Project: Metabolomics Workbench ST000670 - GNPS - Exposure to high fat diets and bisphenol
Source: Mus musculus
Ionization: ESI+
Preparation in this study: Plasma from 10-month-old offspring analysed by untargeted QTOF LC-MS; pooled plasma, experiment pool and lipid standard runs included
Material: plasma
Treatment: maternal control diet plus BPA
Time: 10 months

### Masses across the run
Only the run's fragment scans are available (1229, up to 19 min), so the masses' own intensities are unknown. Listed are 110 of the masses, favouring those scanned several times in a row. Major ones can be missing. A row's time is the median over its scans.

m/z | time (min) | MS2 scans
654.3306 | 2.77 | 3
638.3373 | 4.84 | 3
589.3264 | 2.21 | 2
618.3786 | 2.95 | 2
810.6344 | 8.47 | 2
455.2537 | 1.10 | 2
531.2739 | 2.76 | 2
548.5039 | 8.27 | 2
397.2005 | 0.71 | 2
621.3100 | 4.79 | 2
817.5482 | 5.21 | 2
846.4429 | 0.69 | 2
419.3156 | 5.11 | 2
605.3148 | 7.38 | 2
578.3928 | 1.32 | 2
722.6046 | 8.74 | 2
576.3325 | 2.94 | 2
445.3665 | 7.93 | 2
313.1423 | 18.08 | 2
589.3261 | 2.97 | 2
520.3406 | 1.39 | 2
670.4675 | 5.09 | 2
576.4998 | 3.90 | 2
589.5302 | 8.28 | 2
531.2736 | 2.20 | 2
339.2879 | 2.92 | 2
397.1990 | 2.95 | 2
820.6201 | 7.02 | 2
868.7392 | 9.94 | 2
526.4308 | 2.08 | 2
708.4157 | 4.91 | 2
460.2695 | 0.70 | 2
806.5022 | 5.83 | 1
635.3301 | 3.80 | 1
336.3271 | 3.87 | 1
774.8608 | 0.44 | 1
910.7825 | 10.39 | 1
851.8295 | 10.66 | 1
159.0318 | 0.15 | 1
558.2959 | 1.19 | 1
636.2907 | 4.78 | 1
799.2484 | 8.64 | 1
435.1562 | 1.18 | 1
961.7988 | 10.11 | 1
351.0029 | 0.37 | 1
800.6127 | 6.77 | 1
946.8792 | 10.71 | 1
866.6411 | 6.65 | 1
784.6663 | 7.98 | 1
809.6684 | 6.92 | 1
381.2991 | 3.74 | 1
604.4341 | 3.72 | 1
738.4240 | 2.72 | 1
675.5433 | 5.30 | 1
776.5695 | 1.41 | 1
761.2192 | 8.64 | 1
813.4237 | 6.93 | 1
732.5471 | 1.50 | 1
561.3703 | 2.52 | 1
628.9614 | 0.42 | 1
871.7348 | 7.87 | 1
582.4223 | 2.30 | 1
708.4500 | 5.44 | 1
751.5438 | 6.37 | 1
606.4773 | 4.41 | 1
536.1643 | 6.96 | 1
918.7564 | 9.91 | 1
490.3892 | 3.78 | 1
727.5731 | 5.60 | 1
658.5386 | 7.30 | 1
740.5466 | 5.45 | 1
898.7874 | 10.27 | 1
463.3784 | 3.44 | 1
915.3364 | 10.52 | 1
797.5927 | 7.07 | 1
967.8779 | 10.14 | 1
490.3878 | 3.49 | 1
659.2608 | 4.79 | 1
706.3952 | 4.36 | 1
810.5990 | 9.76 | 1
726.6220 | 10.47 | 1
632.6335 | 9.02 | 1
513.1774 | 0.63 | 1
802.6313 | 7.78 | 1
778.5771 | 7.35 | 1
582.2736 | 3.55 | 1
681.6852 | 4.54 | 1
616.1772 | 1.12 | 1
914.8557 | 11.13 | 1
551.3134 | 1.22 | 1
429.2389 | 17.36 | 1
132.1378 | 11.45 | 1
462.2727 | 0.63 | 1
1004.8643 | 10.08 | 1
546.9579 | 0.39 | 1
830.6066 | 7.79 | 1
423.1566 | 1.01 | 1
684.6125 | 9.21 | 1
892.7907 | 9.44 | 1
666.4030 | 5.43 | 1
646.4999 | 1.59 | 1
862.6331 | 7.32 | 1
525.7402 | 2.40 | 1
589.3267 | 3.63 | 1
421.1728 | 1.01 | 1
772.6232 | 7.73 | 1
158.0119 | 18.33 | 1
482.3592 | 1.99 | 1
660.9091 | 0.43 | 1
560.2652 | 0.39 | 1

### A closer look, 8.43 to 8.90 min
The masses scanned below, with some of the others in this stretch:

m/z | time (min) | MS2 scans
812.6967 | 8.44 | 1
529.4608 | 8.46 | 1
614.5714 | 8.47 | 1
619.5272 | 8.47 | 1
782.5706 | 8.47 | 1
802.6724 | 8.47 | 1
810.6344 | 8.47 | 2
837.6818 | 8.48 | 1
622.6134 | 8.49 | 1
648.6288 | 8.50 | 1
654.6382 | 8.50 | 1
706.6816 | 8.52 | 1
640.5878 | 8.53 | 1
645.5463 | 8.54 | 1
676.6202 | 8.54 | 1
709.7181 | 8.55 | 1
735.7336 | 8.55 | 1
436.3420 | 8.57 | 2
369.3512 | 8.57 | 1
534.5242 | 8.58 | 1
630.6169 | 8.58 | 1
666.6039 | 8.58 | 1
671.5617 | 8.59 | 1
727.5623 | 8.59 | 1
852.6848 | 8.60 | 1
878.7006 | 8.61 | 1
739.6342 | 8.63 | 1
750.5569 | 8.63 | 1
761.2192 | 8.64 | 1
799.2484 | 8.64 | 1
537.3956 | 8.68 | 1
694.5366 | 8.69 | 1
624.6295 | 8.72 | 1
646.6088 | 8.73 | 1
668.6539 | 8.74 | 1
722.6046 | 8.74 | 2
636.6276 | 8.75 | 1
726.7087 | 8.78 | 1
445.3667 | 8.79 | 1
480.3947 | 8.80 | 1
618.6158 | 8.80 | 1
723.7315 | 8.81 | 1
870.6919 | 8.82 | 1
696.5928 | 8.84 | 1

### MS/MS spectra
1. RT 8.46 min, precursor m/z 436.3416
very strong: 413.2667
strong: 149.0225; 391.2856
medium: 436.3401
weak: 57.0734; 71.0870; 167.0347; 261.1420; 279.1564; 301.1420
Composition C26H46NO4+; not identified further. This scan alone may not settle the call. Much of the strong signal is not assigned to this ion.

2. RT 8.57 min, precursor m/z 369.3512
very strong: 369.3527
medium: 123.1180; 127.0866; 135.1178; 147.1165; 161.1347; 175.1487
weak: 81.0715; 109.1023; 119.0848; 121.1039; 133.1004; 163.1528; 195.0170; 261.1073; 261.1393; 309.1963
Ion formula probably C27H45+.

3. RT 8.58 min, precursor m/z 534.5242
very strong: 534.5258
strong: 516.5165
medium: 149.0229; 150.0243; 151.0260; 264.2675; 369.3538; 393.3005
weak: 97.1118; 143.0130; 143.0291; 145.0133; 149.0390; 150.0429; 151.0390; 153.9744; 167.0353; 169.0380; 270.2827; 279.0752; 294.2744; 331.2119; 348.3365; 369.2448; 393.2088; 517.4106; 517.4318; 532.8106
Ion formula probably C35H68NO2+.

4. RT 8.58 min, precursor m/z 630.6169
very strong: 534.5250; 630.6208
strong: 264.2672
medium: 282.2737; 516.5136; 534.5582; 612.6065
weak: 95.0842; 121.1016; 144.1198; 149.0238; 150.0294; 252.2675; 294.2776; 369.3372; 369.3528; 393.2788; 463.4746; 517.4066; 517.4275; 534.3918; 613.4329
Ion formula probably C42H80NO2+. Likely class: Sphingolipids.
Peak formulas, by exact mass: 264.2672 = C18H34N+ | 294.2776 = C19H36NO+ | 516.5136 = C35H66NO+ | 534.5250 = C35H68NO2+ | 534.5582 = C36H72NO+ | 612.6065 = C42H78NO+ | 630.6208 = precursor

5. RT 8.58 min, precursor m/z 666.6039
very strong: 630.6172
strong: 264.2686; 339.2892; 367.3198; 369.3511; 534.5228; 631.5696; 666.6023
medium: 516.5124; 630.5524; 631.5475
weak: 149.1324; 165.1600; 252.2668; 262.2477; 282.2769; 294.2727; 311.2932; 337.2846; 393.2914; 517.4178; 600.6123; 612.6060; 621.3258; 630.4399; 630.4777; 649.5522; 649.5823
Ion formula probably C41H80NO5+.
Peak formulas, by exact mass: 264.2686 = C18H34N+ | 339.2892 = C21H39O3+ | 367.3198 = C23H43O3+ | 516.5124 = C35H66NO+ | 534.5228 = C35H68NO2+ | 631.5696 = C41H75O4+ | 666.6023 = precursor

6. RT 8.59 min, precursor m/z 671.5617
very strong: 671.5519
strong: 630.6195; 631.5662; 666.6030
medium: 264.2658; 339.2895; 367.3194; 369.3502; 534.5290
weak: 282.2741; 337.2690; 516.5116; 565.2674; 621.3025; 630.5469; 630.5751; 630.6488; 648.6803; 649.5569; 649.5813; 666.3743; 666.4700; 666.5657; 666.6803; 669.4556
Ion formula probably C41H76NaO5+. Another ion of the same compound would help confirm this.

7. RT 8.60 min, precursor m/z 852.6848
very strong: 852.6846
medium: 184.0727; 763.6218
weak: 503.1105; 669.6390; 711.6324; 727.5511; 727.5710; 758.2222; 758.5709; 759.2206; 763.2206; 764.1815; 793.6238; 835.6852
Level 3: PC O-42:4 | C50H94NO7P | [M+H]+.
Peak formulas, by exact mass: 184.0727 = C5H15NO4P+ | 763.6218 = C46H86NO5P+• | 852.6846 = precursor

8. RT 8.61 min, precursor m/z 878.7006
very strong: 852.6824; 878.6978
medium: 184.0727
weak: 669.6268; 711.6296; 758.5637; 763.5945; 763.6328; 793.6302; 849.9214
Probably PC O-44:5, C52H96NO7P, as [M+H]+.
Peak formulas, by exact mass: 184.0727 = C5H15NO4P+ | 763.6328 = C47H88O5P+ | 852.6824 = C50H95NO7P+ | 878.6978 = precursor

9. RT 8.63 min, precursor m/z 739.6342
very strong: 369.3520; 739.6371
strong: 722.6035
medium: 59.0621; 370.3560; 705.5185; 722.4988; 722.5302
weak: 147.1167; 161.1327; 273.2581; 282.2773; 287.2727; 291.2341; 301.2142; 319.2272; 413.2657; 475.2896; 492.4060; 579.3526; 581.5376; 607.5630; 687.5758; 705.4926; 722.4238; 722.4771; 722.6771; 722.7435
Ion formula probably C47H83N2O4+. Another ion of the same compound would help confirm this.
Peak formulas, by exact mass: 301.2142 = C20H29O2+ | 319.2272 = C20H31O3+ | 369.3520 = C27H45+ | 722.6035 = C47H80NO4+ | 739.6371 = precursor

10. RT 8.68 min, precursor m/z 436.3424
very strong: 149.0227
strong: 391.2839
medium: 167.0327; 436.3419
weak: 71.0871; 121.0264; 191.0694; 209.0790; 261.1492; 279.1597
C26H46NO4+; most likely C26H42O4 as [M+NH4]+. No structure assigned. This scan alone may not settle the call.
Peak formulas, by exact mass: 149.0227 = C8H5O3+ | 279.1597 = C16H23O4+ | 391.2839 = C24H39O4+ | 436.3419 = precursor

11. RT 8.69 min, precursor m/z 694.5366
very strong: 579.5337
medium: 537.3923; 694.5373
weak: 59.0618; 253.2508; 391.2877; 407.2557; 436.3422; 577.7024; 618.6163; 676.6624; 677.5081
Ion formula probably C37H77NO8P+. This scan alone may not settle the call.

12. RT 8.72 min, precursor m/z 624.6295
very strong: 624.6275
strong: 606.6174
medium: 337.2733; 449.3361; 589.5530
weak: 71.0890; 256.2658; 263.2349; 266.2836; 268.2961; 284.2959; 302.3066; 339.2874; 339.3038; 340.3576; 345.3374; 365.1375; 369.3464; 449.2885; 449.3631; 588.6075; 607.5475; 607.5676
A weak lead: Cer 40:0;O2, C40H81NO3, [M+H]+.
Peak formulas, by exact mass: 266.2836 = C18H36N+ | 284.2959 = C18H38NO+ | 302.3066 = C18H40NO2+ | 340.3576 = C22H46NO+ | 588.6075 = C40H78NO+ | 606.6174 = C40H80NO2+ | 624.6275 = precursor

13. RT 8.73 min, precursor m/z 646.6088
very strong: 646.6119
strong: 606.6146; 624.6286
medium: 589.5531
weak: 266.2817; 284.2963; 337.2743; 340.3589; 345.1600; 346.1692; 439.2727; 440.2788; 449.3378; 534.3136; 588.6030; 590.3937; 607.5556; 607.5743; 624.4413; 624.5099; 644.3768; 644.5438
Appears at about the same time as scan 12, and together they fit one molecule, C40H81NO3, as [M+H]+ there and [M+Na]+ here. That would make the ion C40H81NNaO3+.

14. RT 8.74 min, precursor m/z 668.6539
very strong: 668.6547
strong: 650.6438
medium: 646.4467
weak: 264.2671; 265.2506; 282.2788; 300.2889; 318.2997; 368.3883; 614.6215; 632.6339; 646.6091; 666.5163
A weak lead: Cer 42:0;O3, C42H85NO4, [M+H]+.
Peak formulas, by exact mass: 264.2671 = C18H34N+ | 282.2788 = C18H36NO+ | 300.2889 = C18H38NO2+ | 318.2997 = C18H40NO3+ | 368.3883 = C24H50NO+ | 632.6339 = C42H82NO2+ | 650.6438 = C42H84NO3+ | 668.6547 = precursor

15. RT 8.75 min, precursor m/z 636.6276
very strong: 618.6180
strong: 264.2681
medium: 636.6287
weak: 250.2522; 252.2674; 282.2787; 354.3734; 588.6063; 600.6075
Lipid: Cer 18:1;O2/23:0 (C41H81NO3, [M+H]+).
Peak formulas, by exact mass: 250.2522 = C17H32N+ | 264.2681 = C18H34N+ | 282.2787 = C18H36NO+ | 600.6075 = C41H78NO+ | 618.6180 = C41H80NO2+ | 636.6287 = precursor

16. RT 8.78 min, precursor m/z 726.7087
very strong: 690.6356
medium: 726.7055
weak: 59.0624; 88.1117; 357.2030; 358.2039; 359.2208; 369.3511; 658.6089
Ion formula probably C49H92NO2+. This scan alone may not settle the call. Much of the strong signal is not assigned to this ion.

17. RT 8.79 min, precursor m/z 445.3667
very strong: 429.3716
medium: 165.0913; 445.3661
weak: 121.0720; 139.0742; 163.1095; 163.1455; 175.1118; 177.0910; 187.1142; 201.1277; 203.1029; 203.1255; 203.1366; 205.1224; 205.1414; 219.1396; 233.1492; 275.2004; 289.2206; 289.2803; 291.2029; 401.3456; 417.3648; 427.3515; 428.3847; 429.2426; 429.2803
Ion formula probably C29H49O3+. This scan alone may not settle the call.

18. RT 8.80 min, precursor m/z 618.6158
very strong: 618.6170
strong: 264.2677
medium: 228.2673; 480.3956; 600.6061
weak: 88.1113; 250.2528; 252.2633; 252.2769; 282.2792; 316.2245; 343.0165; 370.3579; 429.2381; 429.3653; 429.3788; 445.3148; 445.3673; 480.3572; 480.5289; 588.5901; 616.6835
Appears at about the same time as scan 15, and the two masses fit one molecule, C41H81NO3, as [M+H]+ there and [M+H-H2O]+ here. The ion is then C41H80NO2+.
Peak formulas, by exact mass: 88.1113 = C5H14N+ | 228.2673 = C15H34N+ | 250.2528 = C17H32N+ | 264.2677 = C18H34N+ | 282.2792 = C18H36NO+ | 600.6061 = C41H78NO+ | 618.6170 = precursor

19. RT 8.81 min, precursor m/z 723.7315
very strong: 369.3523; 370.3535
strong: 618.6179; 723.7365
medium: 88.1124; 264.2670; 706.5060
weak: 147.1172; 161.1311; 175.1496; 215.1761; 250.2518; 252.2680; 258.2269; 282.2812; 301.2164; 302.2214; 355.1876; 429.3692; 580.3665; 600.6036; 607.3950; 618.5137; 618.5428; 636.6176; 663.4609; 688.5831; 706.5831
Ranked ion formulas (unconfirmed): C46H95N2O3+ 0.10. By mass alone: 147.1172 C11H15+, 88.1124 C5H14N+.

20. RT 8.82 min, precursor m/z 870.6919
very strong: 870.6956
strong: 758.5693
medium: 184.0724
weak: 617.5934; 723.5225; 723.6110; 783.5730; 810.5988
Lipid: PC 42:2 (C50H96NO8P, [M+H]+).
Peak formulas, by exact mass: 184.0724 = C5H15NO4P+ | 758.5693 = C42H81NO8P+ | 870.6956 = precursor

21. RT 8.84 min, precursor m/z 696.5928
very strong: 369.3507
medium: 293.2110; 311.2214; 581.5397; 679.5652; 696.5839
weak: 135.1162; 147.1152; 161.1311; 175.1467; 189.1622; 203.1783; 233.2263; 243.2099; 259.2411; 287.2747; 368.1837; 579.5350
C45H78NO4+; most likely C45H74O4 as [M+NH4]+. No structure assigned.
Peak formulas, by exact mass: 293.2110 = C18H29O3+ | 311.2214 = C18H31O4+ | 369.3507 = C27H45+ | 679.5652 = C45H75O4+

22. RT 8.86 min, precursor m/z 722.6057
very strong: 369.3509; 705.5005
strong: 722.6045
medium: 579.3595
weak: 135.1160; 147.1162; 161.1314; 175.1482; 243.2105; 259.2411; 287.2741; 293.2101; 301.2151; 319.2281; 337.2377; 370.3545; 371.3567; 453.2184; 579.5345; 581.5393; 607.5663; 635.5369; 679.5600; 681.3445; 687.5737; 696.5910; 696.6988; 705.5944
Probably CE 20:4;O2, C47H76O4, as [M+NH4]+.

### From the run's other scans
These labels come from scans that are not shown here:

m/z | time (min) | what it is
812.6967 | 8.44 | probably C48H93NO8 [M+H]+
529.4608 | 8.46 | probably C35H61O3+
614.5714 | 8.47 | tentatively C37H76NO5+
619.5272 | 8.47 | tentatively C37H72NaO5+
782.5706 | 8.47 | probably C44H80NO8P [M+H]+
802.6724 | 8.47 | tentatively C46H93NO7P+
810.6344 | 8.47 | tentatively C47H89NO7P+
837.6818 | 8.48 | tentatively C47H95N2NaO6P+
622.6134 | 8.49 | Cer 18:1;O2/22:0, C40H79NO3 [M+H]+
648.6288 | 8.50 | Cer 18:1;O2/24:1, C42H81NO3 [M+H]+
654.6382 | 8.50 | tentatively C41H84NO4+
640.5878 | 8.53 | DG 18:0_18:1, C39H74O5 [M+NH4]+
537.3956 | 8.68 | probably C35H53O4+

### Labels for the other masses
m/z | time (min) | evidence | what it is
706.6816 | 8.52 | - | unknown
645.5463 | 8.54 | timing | probably [M+Na]+ of the molecule that gives 640.5878 (DG 18:0_18:1)
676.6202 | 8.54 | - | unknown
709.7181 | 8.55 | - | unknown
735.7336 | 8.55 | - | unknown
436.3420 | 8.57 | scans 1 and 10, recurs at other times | probably C26H42O4 [M+NH4]+ (perhaps background, or a peak's tail)
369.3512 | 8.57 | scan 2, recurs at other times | tentatively C27H45+ (perhaps background, or a peak's tail)
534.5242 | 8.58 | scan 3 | tentatively C35H68NO2+
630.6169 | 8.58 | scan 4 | tentatively C42H80NO2+
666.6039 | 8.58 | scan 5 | tentatively C41H80NO5+
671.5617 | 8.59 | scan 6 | tentatively C41H76NaO5+
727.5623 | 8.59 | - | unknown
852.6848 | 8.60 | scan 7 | PC O-42:4, C50H94NO7P [M+H]+
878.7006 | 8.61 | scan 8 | likely PC O-44:5, C52H96NO7P [M+H]+
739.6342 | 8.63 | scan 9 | tentatively C47H83N2O4+
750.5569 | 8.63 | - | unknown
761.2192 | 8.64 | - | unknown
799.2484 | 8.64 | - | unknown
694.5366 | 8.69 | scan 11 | tentatively C37H77NO8P+
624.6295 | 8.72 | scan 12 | tentatively Cer 40:0;O2, C40H81NO3 [M+H]+
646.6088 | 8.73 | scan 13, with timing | probably [M+Na]+ of the molecule that gives 624.6295 (tentatively Cer 40:0;O2)
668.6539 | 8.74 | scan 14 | tentatively Cer 42:0;O3, C42H85NO4 [M+H]+
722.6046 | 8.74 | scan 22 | likely CE 20:4;O2, C47H76O4 [M+NH4]+
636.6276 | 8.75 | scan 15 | Cer 18:1;O2/23:0, C41H81NO3 [M+H]+
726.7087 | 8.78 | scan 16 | tentatively C49H92NO2+ (the spectrum may be mixed)
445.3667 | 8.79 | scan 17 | tentatively C29H49O3+
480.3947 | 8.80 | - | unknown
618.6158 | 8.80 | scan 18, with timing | probably [M+H-H2O]+ of the molecule that gives 636.6276 (Cer 18:1;O2/23:0)
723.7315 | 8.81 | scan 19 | unknown
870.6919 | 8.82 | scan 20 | PC 42:2, C50H96NO8P [M+H]+
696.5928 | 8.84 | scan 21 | probably C45H74O4 [M+NH4]+

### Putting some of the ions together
- At 8.53 min, 2 masses probably come from one molecule, DG 18:0_18:1 (C39H74O5): 640.5878 [M+NH4]+ and 645.5463 [M+Na]+.
- At 8.72 min, 2 masses probably come from one molecule, tentatively Cer 40:0;O2 (C40H81NO3): 624.6295 [M+H]+ and 646.6088 [M+Na]+.
- At 8.75 min, 2 masses probably come from one molecule, Cer 18:1;O2/23:0 (C41H81NO3): 636.6276 [M+H]+ and 618.6158 [M+H-H2O]+.